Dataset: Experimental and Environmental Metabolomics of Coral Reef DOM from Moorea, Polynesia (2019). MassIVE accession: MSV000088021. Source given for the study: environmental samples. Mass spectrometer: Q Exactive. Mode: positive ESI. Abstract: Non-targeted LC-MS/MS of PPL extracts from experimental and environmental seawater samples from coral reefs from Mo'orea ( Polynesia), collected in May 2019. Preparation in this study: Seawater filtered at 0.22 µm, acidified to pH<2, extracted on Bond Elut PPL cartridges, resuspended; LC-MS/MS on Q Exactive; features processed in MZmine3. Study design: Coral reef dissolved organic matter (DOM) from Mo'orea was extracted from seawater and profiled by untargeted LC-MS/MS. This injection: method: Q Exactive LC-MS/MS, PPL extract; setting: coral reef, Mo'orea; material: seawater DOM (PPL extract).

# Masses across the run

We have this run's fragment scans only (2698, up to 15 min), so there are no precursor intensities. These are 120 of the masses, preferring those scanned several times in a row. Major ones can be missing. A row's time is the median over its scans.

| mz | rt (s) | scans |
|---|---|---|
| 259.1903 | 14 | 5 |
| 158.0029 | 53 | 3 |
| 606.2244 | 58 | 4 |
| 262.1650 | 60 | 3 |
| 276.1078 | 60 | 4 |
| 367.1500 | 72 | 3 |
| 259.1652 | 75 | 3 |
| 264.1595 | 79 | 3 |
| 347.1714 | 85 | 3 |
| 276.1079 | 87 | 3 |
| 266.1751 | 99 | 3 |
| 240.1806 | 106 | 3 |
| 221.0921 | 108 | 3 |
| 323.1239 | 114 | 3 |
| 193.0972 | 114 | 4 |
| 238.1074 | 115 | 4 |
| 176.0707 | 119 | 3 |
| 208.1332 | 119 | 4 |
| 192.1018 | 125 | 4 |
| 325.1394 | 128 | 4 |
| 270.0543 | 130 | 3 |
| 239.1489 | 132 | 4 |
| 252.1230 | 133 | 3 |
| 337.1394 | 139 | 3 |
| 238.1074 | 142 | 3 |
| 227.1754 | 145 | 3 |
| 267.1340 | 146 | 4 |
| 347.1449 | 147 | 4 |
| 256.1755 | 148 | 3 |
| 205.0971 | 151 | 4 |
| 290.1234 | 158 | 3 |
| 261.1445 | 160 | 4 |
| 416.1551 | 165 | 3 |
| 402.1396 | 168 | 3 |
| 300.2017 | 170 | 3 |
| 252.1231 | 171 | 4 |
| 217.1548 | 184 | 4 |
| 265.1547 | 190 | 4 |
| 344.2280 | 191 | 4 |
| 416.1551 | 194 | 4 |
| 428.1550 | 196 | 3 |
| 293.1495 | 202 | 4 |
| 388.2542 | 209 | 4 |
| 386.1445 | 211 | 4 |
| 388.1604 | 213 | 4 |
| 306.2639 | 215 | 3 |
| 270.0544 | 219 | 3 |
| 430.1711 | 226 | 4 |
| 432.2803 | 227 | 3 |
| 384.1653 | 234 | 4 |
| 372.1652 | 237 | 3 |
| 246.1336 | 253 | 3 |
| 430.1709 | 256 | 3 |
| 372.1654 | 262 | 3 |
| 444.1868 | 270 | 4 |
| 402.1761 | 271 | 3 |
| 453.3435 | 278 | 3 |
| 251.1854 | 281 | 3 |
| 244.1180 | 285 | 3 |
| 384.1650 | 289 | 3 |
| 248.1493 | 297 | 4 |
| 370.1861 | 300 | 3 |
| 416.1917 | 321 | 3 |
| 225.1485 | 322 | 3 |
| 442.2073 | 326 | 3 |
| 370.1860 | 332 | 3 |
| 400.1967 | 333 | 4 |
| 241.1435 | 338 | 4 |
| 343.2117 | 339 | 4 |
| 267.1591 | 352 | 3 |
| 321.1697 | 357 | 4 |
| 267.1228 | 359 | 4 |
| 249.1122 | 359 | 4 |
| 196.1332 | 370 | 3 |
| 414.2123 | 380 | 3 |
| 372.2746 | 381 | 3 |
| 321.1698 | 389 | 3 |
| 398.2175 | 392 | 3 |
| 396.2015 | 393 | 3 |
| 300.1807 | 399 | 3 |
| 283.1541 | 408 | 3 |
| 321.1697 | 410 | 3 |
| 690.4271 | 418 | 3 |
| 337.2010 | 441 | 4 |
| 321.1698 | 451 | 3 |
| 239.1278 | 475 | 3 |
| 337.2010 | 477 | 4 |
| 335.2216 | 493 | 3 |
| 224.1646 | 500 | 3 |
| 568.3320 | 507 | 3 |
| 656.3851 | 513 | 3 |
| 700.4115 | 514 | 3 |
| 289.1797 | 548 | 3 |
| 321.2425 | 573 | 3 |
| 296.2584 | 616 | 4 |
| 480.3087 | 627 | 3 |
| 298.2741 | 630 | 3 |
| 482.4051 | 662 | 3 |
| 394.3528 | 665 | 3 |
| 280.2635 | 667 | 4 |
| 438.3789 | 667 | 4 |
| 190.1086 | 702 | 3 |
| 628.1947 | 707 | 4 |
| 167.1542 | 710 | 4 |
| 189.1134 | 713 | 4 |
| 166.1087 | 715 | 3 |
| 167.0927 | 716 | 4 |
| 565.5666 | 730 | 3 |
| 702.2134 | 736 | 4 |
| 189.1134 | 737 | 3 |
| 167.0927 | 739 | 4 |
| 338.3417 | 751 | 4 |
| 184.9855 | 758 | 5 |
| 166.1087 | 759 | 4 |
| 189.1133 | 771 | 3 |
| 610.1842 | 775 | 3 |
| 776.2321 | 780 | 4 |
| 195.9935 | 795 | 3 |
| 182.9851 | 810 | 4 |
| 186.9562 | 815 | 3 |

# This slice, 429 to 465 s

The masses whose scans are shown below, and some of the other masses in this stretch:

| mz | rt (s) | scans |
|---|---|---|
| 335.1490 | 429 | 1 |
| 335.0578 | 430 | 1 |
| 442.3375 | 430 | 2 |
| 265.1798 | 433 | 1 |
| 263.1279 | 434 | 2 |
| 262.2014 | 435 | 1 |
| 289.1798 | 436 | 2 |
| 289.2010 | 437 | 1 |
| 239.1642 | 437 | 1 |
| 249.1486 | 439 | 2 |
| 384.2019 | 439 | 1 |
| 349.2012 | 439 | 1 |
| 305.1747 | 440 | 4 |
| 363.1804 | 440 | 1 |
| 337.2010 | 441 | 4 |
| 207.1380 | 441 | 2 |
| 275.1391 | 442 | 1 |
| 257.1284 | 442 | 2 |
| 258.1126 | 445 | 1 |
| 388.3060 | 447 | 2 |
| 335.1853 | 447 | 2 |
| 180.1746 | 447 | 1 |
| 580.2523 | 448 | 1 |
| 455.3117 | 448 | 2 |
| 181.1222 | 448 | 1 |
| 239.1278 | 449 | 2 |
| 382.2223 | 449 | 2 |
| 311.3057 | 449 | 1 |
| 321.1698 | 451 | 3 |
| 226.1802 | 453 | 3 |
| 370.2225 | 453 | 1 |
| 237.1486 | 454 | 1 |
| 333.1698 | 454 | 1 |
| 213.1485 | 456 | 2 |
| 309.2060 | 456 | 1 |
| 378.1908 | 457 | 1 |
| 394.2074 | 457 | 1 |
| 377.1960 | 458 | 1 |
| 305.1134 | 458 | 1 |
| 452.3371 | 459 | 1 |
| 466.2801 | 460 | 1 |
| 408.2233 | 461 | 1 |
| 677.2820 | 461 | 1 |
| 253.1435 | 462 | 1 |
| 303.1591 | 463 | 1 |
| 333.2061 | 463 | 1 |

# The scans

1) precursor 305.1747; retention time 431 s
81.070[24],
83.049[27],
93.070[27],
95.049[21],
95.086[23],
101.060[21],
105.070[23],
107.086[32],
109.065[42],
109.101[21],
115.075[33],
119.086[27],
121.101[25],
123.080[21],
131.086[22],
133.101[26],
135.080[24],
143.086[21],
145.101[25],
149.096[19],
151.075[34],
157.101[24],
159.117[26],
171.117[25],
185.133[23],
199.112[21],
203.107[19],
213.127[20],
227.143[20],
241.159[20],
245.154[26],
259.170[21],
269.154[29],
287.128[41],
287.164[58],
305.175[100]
Composition C18H25O4+; not identified further.
Fragment ions:
m/z 305.175 precursor
m/z 287.164 C18H23O3+ loss of H2O
m/z 269.154 C18H21O2+ loss of 2 H2O
m/z 259.170 C17H23O2+ loss of CH2O2
m/z 245.154 C16H21O2+ loss of C2H4O2
m/z 241.159 C17H21O+ loss of CH2O2 + H2O
m/z 227.143 C16H19O+ loss of C2H6O3
m/z 213.127 C15H17O+ loss of C3H8O3
m/z 203.107 C13H15O2+
m/z 199.112 C14H15O+
m/z 185.133 C14H17+
m/z 171.117 C13H15+
m/z 159.117 C12H15+
m/z 157.101 C12H13+
m/z 151.075 C9H11O2+
m/z 149.096 C10H13O+
m/z 145.101 C11H13+
m/z 143.086 C11H11+
m/z 135.080 C9H11O+
m/z 133.101 C10H13+
m/z 131.086 C10H11+
m/z 123.080 C8H11O+
m/z 119.086 C9H11+
m/z 115.075 C6H11O2+
m/z 109.101 C8H13+
m/z 109.065 C7H9O+
m/z 107.086 C8H11+
m/z 105.070 C8H9+
m/z 101.060 C5H9O2+
m/z 95.086 C7H11+
m/z 95.049 C6H7O+
m/z 93.070 C7H9+
m/z 83.049 C5H7O+
m/z 81.070 C6H9+

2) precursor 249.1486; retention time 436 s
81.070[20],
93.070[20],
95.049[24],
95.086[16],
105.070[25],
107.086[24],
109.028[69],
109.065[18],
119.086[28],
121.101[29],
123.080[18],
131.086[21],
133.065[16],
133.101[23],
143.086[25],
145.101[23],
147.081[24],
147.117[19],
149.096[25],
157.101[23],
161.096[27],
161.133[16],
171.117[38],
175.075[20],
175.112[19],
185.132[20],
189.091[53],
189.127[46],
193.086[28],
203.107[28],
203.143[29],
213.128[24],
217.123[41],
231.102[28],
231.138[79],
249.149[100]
Composition C15H21O3+; not identified further.
Fragment ions:
m/z 249.149 precursor
m/z 231.138 C15H19O2+ loss of H2O
m/z 217.123 C14H17O2+ loss of CH4O
m/z 213.128 C15H17O+ loss of 2 H2O
m/z 203.143 C14H19O+ loss of CH2O2
m/z 203.107 C13H15O2+ loss of C2H6O
m/z 193.086 C11H13O3+ loss of C4H8
m/z 189.127 C13H17O+ loss of C2H4O2
m/z 189.091 C12H13O2+ loss of C3H8O
m/z 185.132 C14H17+ loss of CH2O2 + H2O
m/z 175.112 C12H15O+ loss of C3H6O2
m/z 175.075 C11H11O2+ loss of C4H10O
m/z 171.117 C13H15+ loss of C2H6O3
m/z 161.133 C12H17+ loss of C3H4O3
m/z 161.096 C11H13O+ loss of C4H8O2
m/z 157.101 C12H13+ loss of C3H8O3
m/z 149.096 C10H13O+
m/z 147.117 C11H15+
m/z 147.081 C10H11O+
m/z 145.101 C11H13+
m/z 143.086 C11H11+
m/z 133.101 C10H13+
m/z 133.065 C9H9O+
m/z 131.086 C10H11+
m/z 123.080 C8H11O+
m/z 119.086 C9H11+
m/z 109.065 C7H9O+
m/z 109.028 C6H5O2+
m/z 107.086 C8H11+
m/z 105.070 C8H9+
m/z 95.086 C7H11+
m/z 95.049 C6H7O+
m/z 93.070 C7H9+
m/z 81.070 C6H9+

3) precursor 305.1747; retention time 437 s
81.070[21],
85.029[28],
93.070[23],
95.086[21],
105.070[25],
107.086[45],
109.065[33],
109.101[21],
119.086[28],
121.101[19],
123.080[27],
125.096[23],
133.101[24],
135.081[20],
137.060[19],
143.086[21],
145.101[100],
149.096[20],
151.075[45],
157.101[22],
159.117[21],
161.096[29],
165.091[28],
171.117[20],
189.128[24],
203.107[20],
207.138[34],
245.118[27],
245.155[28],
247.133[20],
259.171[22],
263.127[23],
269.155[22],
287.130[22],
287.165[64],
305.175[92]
Composition C18H25O4+; not identified further.
Fragment ions:
m/z 305.175 precursor
m/z 287.165 C18H23O3+ loss of H2O
m/z 263.127 C15H19O4+ loss of C3H6
m/z 247.133 C15H19O3+ loss of C3H6O
m/z 245.118 C15H17O3+ loss of C3H8O
m/z 207.138 C13H19O2+ loss of C5H6O2
m/z 203.107 C13H15O2+
m/z 189.128 C13H17O+
m/z 171.117 C13H15+
m/z 165.091 C10H13O2+
m/z 161.096 C11H13O+
m/z 159.117 C12H15+
m/z 157.101 C12H13+
m/z 151.075 C9H11O2+
m/z 149.096 C10H13O+
m/z 145.101 C11H13+
m/z 143.086 C11H11+
m/z 137.060 C8H9O2+
m/z 135.081 C9H11O+
m/z 133.101 C10H13+
m/z 125.096 C8H13O+
m/z 123.080 C8H11O+
m/z 119.086 C9H11+
m/z 109.101 C8H13+
m/z 109.065 C7H9O+
m/z 107.086 C8H11+
m/z 105.070 C8H9+
m/z 95.086 C7H11+
m/z 93.070 C7H9+
m/z 85.029 C4H5O2+
m/z 81.070 C6H9+

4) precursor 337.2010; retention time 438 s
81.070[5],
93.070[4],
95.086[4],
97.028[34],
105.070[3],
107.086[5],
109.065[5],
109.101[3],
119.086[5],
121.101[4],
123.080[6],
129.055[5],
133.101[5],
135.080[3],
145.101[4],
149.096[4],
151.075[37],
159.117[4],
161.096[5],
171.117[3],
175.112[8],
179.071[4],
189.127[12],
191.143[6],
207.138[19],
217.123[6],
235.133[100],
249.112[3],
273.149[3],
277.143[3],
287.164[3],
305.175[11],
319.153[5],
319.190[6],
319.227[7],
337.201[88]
Ion C19H29O5+, likely [M+H]+ of C19H28O5; structure open.
Fragment ions:
m/z 337.201 precursor
m/z 319.190 C19H27O4+ loss of H2O
m/z 305.175 C18H25O4+ loss of CH4O
m/z 235.133 C14H19O3+
m/z 217.123 C14H17O2+
m/z 207.138 C13H19O2+
m/z 191.143 C13H19O+
m/z 189.127 C13H17O+
m/z 175.112 C12H15O+
m/z 161.096 C11H13O+
m/z 151.075 C9H11O2+
m/z 133.101 C10H13+
m/z 129.055 C6H9O3+
m/z 123.080 C8H11O+
m/z 119.086 C9H11+
m/z 109.065 C7H9O+
m/z 107.086 C8H11+
m/z 97.028 C5H5O2+
m/z 95.086 C7H11+
m/z 81.070 C6H9+

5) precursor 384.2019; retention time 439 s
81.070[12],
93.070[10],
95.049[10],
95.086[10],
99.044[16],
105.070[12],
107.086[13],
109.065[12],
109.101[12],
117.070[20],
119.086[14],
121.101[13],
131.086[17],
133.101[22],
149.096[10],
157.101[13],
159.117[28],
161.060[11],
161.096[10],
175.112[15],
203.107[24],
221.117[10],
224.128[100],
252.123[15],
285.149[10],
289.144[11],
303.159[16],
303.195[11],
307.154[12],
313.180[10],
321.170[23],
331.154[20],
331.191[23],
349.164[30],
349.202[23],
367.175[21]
Composition C19H30NO7+; not identified further.
Fragment ions:
m/z 367.175 C19H27O7+ loss of NH3
m/z 349.164 C19H25O6+ loss of H2O + NH3
m/z 331.154 C19H23O5+ loss of 2 H2O + NH3
m/z 321.170 C18H25O5+ loss of CH5NO2
m/z 307.154 C17H23O5+ loss of C2H7NO2
m/z 303.159 C18H23O4+
m/z 289.144 C17H21O4+
m/z 285.149 C18H21O3+
m/z 252.123 C13H18NO4+
m/z 224.128 C12H18NO3+
m/z 221.117 C13H17O3+
m/z 203.107 C13H15O2+
m/z 175.112 C12H15O+
m/z 161.096 C11H13O+
m/z 161.060 C10H9O2+
m/z 159.117 C12H15+
m/z 157.101 C12H13+
m/z 149.096 C10H13O+
m/z 133.101 C10H13+
m/z 131.086 C10H11+
m/z 119.086 C9H11+
m/z 117.070 C9H9+
m/z 109.101 C8H13+
m/z 109.065 C7H9O+
m/z 107.086 C8H11+
m/z 105.070 C8H9+
m/z 99.044 C5H7O2+
m/z 95.086 C7H11+
m/z 95.049 C6H7O+
m/z 93.070 C7H9+
m/z 81.070 C6H9+

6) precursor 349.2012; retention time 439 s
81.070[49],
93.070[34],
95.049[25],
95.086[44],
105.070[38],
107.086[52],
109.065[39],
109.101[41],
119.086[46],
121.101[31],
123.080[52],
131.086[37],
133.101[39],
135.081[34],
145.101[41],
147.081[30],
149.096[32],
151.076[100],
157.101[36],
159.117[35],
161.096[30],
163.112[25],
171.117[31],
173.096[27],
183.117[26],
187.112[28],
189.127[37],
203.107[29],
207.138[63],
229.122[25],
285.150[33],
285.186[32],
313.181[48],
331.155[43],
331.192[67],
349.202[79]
Composition C20H29O5+; not identified further.
Fragment ions:
m/z 349.202 precursor
m/z 285.186 C19H25O2+ loss of CH2O2 + H2O
m/z 229.122 C15H17O2+
m/z 207.138 C13H19O2+
m/z 203.107 C13H15O2+
m/z 189.127 C13H17O+
m/z 187.112 C13H15O+
m/z 183.117 C14H15+
m/z 173.096 C12H13O+
m/z 171.117 C13H15+
m/z 163.112 C11H15O+
m/z 161.096 C11H13O+
m/z 159.117 C12H15+
m/z 157.101 C12H13+
m/z 151.076 C9H11O2+
m/z 149.096 C10H13O+
m/z 147.081 C10H11O+
m/z 145.101 C11H13+
m/z 135.081 C9H11O+
m/z 133.101 C10H13+
m/z 131.086 C10H11+
m/z 123.080 C8H11O+
m/z 119.086 C9H11+
m/z 109.101 C8H13+
m/z 109.065 C7H9O+
m/z 107.086 C8H11+
m/z 105.070 C8H9+
m/z 95.086 C7H11+
m/z 95.049 C6H7O+
m/z 93.070 C7H9+
m/z 81.070 C6H9+

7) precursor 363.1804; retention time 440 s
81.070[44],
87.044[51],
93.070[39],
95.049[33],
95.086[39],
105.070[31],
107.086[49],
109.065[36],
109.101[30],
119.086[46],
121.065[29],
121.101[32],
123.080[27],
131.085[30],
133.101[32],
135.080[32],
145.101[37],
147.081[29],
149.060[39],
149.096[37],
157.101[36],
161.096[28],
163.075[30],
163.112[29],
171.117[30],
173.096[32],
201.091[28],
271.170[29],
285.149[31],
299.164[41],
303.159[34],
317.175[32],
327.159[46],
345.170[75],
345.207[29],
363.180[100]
Ion C20H27O6+, likely [M+H]+ of C20H26O6; structure open.
Fragment ions:
m/z 363.180 precursor
m/z 345.170 C20H25O5+ loss of H2O
m/z 327.159 C20H23O4+ loss of 2 H2O
m/z 317.175 C19H25O4+ loss of CH2O2
m/z 303.159 C18H23O4+ loss of C2H4O2
m/z 299.164 C19H23O3+ loss of CH2O2 + H2O
m/z 285.149 C18H21O3+ loss of C2H6O3
m/z 271.170 C18H23O2+ loss of C2H4O4
m/z 201.091 C13H13O2+
m/z 173.096 C12H13O+
m/z 171.117 C13H15+
m/z 163.112 C11H15O+
m/z 163.075 C10H11O2+
m/z 161.096 C11H13O+
m/z 157.101 C12H13+
m/z 149.096 C10H13O+
m/z 149.060 C9H9O2+
m/z 147.081 C10H11O+
m/z 145.101 C11H13+
m/z 135.080 C9H11O+
m/z 133.101 C10H13+
m/z 131.085 C10H11+
m/z 123.080 C8H11O+
m/z 121.065 C8H9O+
m/z 119.086 C9H11+
m/z 109.101 C8H13+
m/z 109.065 C7H9O+
m/z 107.086 C8H11+
m/z 105.070 C8H9+
m/z 95.086 C7H11+
m/z 95.049 C6H7O+
m/z 93.070 C7H9+
m/z 87.044 C4H7O2+
m/z 81.070 C6H9+

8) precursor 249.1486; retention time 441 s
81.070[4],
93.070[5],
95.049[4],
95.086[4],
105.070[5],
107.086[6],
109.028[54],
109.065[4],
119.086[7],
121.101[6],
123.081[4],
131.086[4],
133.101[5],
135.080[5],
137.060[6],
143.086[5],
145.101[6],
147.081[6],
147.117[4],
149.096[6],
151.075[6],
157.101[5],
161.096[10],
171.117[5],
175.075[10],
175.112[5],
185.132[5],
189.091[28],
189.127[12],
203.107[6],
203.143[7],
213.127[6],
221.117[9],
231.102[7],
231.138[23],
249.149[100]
Ion C15H21O3+, likely [M+H]+ of C15H20O3; structure open.
Fragment ions:
m/z 249.149 precursor
m/z 231.138 C15H19O2+ loss of H2O
m/z 221.117 C13H17O3+ loss of C2H4
m/z 213.127 C15H17O+ loss of 2 H2O
m/z 203.143 C14H19O+ loss of CH2O2
m/z 203.107 C13H15O2+ loss of C2H6O
m/z 189.127 C13H17O+ loss of C2H4O2
m/z 189.091 C12H13O2+ loss of C3H8O
m/z 185.132 C14H17+ loss of CH2O2 + H2O
m/z 175.112 C12H15O+ loss of C3H6O2
m/z 175.075 C11H11O2+ loss of C4H10O
m/z 171.117 C13H15+ loss of C2H6O3
m/z 161.096 C11H13O+ loss of C4H8O2
m/z 157.101 C12H13+ loss of C3H8O3
m/z 151.075 C9H11O2+ loss of C6H10O
m/z 149.096 C10H13O+
m/z 147.117 C11H15+
m/z 147.081 C10H11O+
m/z 145.101 C11H13+
m/z 143.086 C11H11+
m/z 137.060 C8H9O2+
m/z 135.080 C9H11O+
m/z 133.101 C10H13+
m/z 131.086 C10H11+
m/z 123.081 C8H11O+
m/z 119.086 C9H11+
m/z 109.065 C7H9O+
m/z 109.028 C6H5O2+
m/z 107.086 C8H11+
m/z 105.070 C8H9+
m/z 95.086 C7H11+
m/z 95.049 C6H7O+
m/z 93.070 C7H9+
m/z 81.070 C6H9+

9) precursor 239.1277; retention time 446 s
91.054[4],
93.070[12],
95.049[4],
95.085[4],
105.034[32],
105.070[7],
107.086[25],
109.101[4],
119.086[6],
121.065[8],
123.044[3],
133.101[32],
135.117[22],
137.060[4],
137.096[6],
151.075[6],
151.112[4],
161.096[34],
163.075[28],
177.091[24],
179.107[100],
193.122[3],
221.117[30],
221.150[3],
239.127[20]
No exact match. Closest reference: Loliolide, CC1(C)CC(O)CC2(C)OC(=O)C=C12 ([M+H]+ 197.1172), shifted by +42.0106 (+C2H2O). (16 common, 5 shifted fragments) That gives C13H18O4 ([M+H]+). Most simply an acetyl group added, position undetermined. The link is tentative.
Fragment ions:
m/z 239.127 precursor
m/z 221.117 C13H17O3+ loss of H2O
m/z 193.122 C12H17O2+ loss of CH2O2
m/z 179.107 C11H15O2+ loss of C2H4O2
m/z 177.091 C11H13O2+ loss of C2H6O2
m/z 163.075 C10H11O2+ loss of C3H8O2
m/z 161.096 C11H13O+ loss of C2H6O3
m/z 151.112 C10H15O+ loss of C3H4O3
m/z 151.075 C9H11O2+ loss of C4H8O2
m/z 137.096 C9H13O+
m/z 137.060 C8H9O2+
m/z 135.117 C10H15+
m/z 133.101 C10H13+
m/z 123.044 C7H7O2+
m/z 121.065 C8H9O+
m/z 119.086 C9H11+
m/z 109.101 C8H13+
m/z 107.086 C8H11+
m/z 105.070 C8H9+
m/z 95.085 C7H11+
m/z 95.049 C6H7O+
m/z 93.070 C7H9+
m/z 91.054 C7H7+

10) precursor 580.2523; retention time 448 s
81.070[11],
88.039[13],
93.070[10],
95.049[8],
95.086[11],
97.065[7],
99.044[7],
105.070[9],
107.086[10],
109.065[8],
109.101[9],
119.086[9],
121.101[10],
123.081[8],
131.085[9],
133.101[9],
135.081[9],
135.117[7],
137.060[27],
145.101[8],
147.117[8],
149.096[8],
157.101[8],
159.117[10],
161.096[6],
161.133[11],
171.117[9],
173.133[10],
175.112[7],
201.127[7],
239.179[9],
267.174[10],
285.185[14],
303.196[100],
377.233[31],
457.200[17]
Tentative composition C25H43NO12P+.
Fragment ions:
m/z 457.200 C22H34O8P+
m/z 377.233 C22H33O5+
m/z 303.196 C19H27O3+
m/z 285.185 C19H25O2+
m/z 267.174 C19H23O+
m/z 239.179 C18H23+
m/z 201.127 C14H17O+
m/z 175.112 C12H15O+
m/z 173.133 C13H17+
m/z 171.117 C13H15+
m/z 161.133 C12H17+
m/z 161.096 C11H13O+
m/z 159.117 C12H15+
m/z 157.101 C12H13+
m/z 149.096 C10H13O+
m/z 147.117 C11H15+
m/z 145.101 C11H13+
m/z 137.060 C8H9O2+
m/z 135.117 C10H15+
m/z 135.081 C9H11O+
m/z 133.101 C10H13+
m/z 131.085 C10H11+
m/z 123.081 C8H11O+
m/z 119.086 C9H11+
m/z 109.101 C8H13+
m/z 109.065 C7H9O+
m/z 107.086 C8H11+
m/z 105.070 C8H9+
m/z 99.044 C5H7O2+
m/z 97.065 C6H9O+
m/z 95.086 C7H11+
m/z 95.049 C6H7O+
m/z 93.070 C7H9+
m/z 88.039 C3H6NO2+
m/z 81.070 C6H9+

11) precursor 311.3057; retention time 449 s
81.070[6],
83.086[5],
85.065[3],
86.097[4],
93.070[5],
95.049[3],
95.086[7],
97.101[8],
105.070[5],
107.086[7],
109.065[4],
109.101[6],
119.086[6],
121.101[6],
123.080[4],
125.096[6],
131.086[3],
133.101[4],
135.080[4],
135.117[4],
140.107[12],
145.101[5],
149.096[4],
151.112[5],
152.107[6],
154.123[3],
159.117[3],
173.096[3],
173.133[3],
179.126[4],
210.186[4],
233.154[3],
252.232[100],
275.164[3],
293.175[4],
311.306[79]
Composition C19H39N2O+; not identified further.
Fragment ions:
m/z 311.306 precursor
m/z 252.232 C16H30NO+ loss of C3H9N
m/z 210.186 C13H24NO+
m/z 152.107 C9H14NO+
m/z 151.112 C10H15O+
m/z 149.096 C10H13O+
m/z 145.101 C11H13+
m/z 140.107 C8H14NO+
m/z 135.117 C10H15+
m/z 133.101 C10H13+
m/z 125.096 C8H13O+
m/z 123.080 C8H11O+
m/z 119.086 C9H11+
m/z 109.101 C8H13+
m/z 107.086 C8H11+
m/z 105.070 C8H9+
m/z 97.101 C7H13+
m/z 95.086 C7H11+
m/z 93.070 C7H9+
m/z 83.086 C6H11+
m/z 81.070 C6H9+

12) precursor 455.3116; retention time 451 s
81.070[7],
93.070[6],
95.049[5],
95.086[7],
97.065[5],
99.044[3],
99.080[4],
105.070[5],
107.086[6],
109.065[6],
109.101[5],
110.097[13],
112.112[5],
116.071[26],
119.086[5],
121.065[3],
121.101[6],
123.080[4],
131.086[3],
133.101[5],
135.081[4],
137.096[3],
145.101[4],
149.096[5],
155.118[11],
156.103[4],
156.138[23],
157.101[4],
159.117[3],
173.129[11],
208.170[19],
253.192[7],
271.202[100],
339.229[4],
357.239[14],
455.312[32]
Ion C24H43N2O6+, likely [M+H]+ of C24H42N2O6; structure open.
Fragment ions:
m/z 455.312 precursor
m/z 357.239 C18H33N2O5+ loss of C6H10O
m/z 271.202 C14H27N2O3+
m/z 253.192 C14H25N2O2+
m/z 208.170 C13H22NO+
m/z 173.129 C8H17N2O2+
m/z 156.138 C9H18NO+
m/z 156.103 C8H14NO2+
m/z 155.118 C8H15N2O+
m/z 149.096 C10H13O+
m/z 133.101 C10H13+
m/z 119.086 C9H11+
m/z 116.071 C5H10NO2+
m/z 112.112 C7H14N+
m/z 110.097 C7H12N+
m/z 109.101 C8H13+
m/z 109.065 C7H9O+
m/z 107.086 C8H11+
m/z 105.070 C8H9+
m/z 99.080 C6H11O+
m/z 97.065 C6H9O+
m/z 95.086 C7H11+
m/z 95.049 C6H7O+
m/z 93.070 C7H9+
m/z 81.070 C6H9+

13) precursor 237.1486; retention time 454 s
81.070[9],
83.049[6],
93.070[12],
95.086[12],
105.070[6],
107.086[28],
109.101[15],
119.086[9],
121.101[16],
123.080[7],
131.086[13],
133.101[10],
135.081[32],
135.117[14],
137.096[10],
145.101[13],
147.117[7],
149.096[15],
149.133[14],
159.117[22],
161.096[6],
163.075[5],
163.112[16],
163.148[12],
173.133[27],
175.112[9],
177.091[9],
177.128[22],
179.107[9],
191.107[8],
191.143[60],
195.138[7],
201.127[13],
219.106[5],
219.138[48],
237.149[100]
Level 3: related to the [M+H]+ ion of Terrecyclic Acid, C=C1C(=O)CC2C3CCC(C(=O)O)C12CC3(C)C, with -C (-12.0000 Da). (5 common, 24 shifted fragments) That gives C14H20O3 ([M+H]+). Treat the relationship as a lead only.
Fragment ions:
m/z 237.149 precursor
m/z 219.138 C14H19O2+ loss of H2O
m/z 201.127 C14H17O+ loss of 2 H2O
m/z 195.138 C12H19O2+ loss of C2H2O
m/z 191.143 C13H19O+ loss of CH2O2
m/z 177.128 C12H17O+ loss of C2H4O2
m/z 177.091 C11H13O2+ loss of C3H8O
m/z 175.112 C12H15O+ loss of C2H6O2
m/z 173.133 C13H17+ loss of CH2O2 + H2O
m/z 163.148 C12H19+ loss of C2H2O3
m/z 163.112 C11H15O+ loss of C3H6O2
m/z 163.075 C10H11O2+ loss of C4H10O
m/z 161.096 C11H13O+ loss of C3H8O2
m/z 159.117 C12H15+ loss of C2H6O3
m/z 149.133 C11H17+ loss of C3H4O3
m/z 149.096 C10H13O+ loss of C4H8O2
m/z 147.117 C11H15+ loss of C3H6O3
m/z 145.101 C11H13+ loss of C3H8O3
m/z 135.117 C10H15+
m/z 135.081 C9H11O+
m/z 133.101 C10H13+
m/z 131.086 C10H11+
m/z 123.080 C8H11O+
m/z 119.086 C9H11+
m/z 109.101 C8H13+
m/z 107.086 C8H11+
m/z 105.070 C8H9+
m/z 95.086 C7H11+
m/z 93.070 C7H9+
m/z 81.070 C6H9+

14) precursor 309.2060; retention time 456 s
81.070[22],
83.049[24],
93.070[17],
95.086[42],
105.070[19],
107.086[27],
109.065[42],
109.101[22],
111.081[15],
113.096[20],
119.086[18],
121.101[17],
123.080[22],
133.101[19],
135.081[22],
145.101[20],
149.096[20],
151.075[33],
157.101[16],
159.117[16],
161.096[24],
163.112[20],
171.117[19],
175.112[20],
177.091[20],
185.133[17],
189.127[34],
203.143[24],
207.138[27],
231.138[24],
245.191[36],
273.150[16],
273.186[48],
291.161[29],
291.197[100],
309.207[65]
Composition C18H29O4+; not identified further.
Fragment ions:
m/z 309.207 precursor
m/z 273.186 C18H25O2+ loss of 2 H2O
m/z 245.191 C17H25O+ loss of CH2O2 + H2O
m/z 231.138 C15H19O2+
m/z 207.138 C13H19O2+
m/z 203.143 C14H19O+
m/z 189.127 C13H17O+
m/z 177.091 C11H13O2+
m/z 175.112 C12H15O+
m/z 163.112 C11H15O+
m/z 161.096 C11H13O+
m/z 159.117 C12H15+
m/z 157.101 C12H13+
m/z 151.075 C9H11O2+
m/z 149.096 C10H13O+
m/z 145.101 C11H13+
m/z 135.081 C9H11O+
m/z 133.101 C10H13+
m/z 123.080 C8H11O+
m/z 119.086 C9H11+
m/z 113.096 C7H13O+
m/z 111.081 C7H11O+
m/z 109.101 C8H13+
m/z 109.065 C7H9O+
m/z 107.086 C8H11+
m/z 105.070 C8H9+
m/z 95.086 C7H11+
m/z 93.070 C7H9+
m/z 83.049 C5H7O+
m/z 81.070 C6H9+

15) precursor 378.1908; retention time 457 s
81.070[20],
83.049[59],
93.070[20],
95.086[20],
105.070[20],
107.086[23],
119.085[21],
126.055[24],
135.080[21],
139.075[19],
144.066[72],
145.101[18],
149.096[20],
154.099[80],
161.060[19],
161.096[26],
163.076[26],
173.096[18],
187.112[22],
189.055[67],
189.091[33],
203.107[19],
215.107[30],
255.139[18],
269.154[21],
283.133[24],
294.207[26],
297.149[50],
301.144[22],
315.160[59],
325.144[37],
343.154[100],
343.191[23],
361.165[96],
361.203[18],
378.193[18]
Composition C20H28NO6+; not identified further.
Fragment ions:
m/z 378.193 precursor
m/z 361.165 C20H25O6+ loss of NH3
m/z 343.154 C20H23O5+ loss of H2O + NH3
m/z 325.144 C20H21O4+ loss of 2 H2O + NH3
m/z 315.160 C19H23O4+ loss of CH5NO2
m/z 301.144 C18H21O4+ loss of C2H7NO2
m/z 297.149 C19H21O3+
m/z 294.207 C17H28NO3+ loss of C3O3
m/z 283.133 C18H19O3+
m/z 269.154 C18H21O2+
m/z 255.139 C17H19O2+
m/z 215.107 C14H15O2+
m/z 203.107 C13H15O2+
m/z 189.091 C12H13O2+
m/z 189.055 C11H9O3+
m/z 187.112 C13H15O+
m/z 173.096 C12H13O+
m/z 163.076 C10H11O2+
m/z 161.096 C11H13O+
m/z 161.060 C10H9O2+
m/z 149.096 C10H13O+
m/z 145.101 C11H13+
m/z 139.075 C8H11O2+
m/z 135.080 C9H11O+
m/z 119.085 C9H11+
m/z 107.086 C8H11+
m/z 105.070 C8H9+
m/z 95.086 C7H11+
m/z 93.070 C7H9+
m/z 83.049 C5H7O+
m/z 81.070 C6H9+

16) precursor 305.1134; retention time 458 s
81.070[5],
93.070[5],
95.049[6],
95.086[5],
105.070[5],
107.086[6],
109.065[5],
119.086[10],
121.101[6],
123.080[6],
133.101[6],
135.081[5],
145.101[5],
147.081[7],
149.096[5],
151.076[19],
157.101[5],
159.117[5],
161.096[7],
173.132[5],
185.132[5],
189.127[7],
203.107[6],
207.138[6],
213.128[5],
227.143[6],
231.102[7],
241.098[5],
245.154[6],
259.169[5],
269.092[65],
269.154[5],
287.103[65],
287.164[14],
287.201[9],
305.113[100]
Tentative composition C15H17N2O5+.
Fragment ions:
m/z 305.113 precursor
m/z 287.103 C15H15N2O4+ loss of H2O
m/z 269.092 C15H13N2O3+ loss of 2 H2O
m/z 241.098 C14H13N2O2+ loss of CH2O2 + H2O
m/z 231.102 C14H15O3+ loss of CH2N2O2
m/z 203.107 C13H15O2+
m/z 189.127 C13H17O+
m/z 185.132 C14H17+
m/z 173.132 C13H17+
m/z 161.096 C11H13O+
m/z 159.117 C12H15+
m/z 157.101 C12H13+
m/z 151.076 C9H11O2+
m/z 149.096 C10H13O+
m/z 147.081 C10H11O+
m/z 145.101 C11H13+
m/z 135.081 C9H11O+
m/z 133.101 C10H13+
m/z 123.080 C8H11O+
m/z 119.086 C9H11+
m/z 109.065 C7H9O+
m/z 107.086 C8H11+
m/z 105.070 C8H9+
m/z 95.086 C7H11+
m/z 95.049 C6H7O+
m/z 93.070 C7H9+
m/z 81.070 C6H9+

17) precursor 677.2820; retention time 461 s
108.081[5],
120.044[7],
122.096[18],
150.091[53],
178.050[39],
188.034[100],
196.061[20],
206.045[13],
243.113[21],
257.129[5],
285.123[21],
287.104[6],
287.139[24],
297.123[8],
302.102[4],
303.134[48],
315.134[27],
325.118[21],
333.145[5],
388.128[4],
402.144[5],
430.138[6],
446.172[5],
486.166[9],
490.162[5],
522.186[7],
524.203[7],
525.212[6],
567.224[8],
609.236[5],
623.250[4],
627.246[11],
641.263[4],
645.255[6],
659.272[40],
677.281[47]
Ion C35H41N4O10+, likely [M+H]+ of C35H40N4O10; structure open. Class: Tetrapyrroles and derivatives.
Fragment ions:
m/z 677.281 precursor
m/z 659.272 C35H39N4O9+ loss of H2O
m/z 645.255 C34H37N4O9+ loss of CH4O
m/z 641.263 C35H37N4O8+ loss of 2 H2O
m/z 627.246 C34H35N4O8+
m/z 609.236 C34H33N4O7+
m/z 524.203 C27H30N3O8+
m/z 522.186 C27H28N3O8+
m/z 490.162 C26H24N3O7+
m/z 486.166 C27H24N3O6+
m/z 446.172 C25H24N3O5+
m/z 402.144 C23H20N3O4+
m/z 333.145 C17H21N2O5+
m/z 325.118 C18H17N2O4+
m/z 315.134 C17H19N2O4+
m/z 303.134 C16H19N2O4+
m/z 302.102 C16H16NO5+
m/z 297.123 C17H17N2O3+
m/z 287.139 C16H19N2O3+
m/z 287.104 C15H15N2O4+
m/z 285.123 C16H17N2O3+
m/z 257.129 C15H17N2O2+
m/z 243.113 C14H15N2O2+
m/z 206.045 C10H8NO4+
m/z 196.061 C9H10NO4+
m/z 188.034 C10H6NO3+
m/z 178.050 C9H8NO3+
m/z 150.091 C9H12NO+
m/z 122.096 C8H12N+
m/z 120.044 C7H6NO+
m/z 108.081 C7H10N+

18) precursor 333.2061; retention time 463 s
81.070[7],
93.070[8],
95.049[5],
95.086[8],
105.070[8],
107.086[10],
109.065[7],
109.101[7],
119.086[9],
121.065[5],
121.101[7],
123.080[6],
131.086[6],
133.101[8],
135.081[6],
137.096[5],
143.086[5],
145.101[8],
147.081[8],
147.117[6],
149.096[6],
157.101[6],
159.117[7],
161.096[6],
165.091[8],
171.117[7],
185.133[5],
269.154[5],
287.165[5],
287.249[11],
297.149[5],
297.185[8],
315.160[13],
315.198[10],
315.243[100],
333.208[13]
Composition C20H29O4+; not identified further.

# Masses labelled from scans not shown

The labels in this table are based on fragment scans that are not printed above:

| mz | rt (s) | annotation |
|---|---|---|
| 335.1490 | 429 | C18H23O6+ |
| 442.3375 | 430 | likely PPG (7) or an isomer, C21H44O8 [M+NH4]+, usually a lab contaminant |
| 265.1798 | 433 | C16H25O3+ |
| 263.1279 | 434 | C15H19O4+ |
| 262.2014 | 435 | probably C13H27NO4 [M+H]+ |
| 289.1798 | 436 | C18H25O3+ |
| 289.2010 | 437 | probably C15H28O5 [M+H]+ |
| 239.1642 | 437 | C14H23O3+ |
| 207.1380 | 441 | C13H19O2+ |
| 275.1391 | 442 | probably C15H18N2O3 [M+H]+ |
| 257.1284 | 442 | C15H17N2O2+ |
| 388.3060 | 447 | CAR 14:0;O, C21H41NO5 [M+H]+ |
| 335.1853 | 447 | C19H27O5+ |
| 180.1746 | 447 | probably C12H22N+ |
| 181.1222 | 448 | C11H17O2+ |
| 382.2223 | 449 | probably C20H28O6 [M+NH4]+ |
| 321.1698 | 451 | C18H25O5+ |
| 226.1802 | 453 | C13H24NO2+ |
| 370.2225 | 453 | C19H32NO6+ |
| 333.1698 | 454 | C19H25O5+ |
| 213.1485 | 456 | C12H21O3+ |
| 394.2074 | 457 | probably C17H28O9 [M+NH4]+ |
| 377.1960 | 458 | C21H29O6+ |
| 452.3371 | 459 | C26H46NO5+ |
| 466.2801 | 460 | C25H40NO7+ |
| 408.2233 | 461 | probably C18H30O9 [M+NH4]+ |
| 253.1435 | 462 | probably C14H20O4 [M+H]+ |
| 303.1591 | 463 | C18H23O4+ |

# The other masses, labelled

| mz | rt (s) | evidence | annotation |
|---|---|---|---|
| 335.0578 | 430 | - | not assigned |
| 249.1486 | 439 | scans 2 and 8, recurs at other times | probably C15H20O3 [M+H]+ (perhaps background, or a peak's tail) |
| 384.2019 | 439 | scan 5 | C19H30NO7+ |
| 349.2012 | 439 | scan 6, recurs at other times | C20H29O5+ (perhaps background, or a peak's tail) |
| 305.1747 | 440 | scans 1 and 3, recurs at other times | C18H25O4+ (perhaps background, or a peak's tail) |
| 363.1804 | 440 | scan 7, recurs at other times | probably C20H26O6 [M+H]+ (perhaps background, or a peak's tail) |
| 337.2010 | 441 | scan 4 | probably C19H28O5 [M+H]+ |
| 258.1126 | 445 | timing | probably [M+H-NH3]+ of the molecule that gives 275.1391 (C15H18N2O3) |
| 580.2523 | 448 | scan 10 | tentatively C25H43NO12P+ |
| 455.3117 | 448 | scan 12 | probably C24H42N2O6 [M+H]+ |
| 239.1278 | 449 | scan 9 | probably C13H18O4 [M+H]+ |
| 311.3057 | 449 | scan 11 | C19H39N2O+ |
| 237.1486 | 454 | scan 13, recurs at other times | probably C14H20O3 [M+H]+ (perhaps background, or a peak's tail) |
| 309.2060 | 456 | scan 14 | C18H29O4+ |
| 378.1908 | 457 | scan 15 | C20H28NO6+ |
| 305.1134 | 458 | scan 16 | tentatively C15H17N2O5+ |
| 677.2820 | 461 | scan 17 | probably C35H40N4O10 [M+H]+ |
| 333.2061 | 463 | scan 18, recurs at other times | probably C20H29O4+ (perhaps background, or a peak's tail) |

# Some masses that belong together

- At 442 s, 2 masses probably come from one molecule, C15H18N2O3: 275.1391 [M+H]+ and 258.1126 [M+H-NH3]+.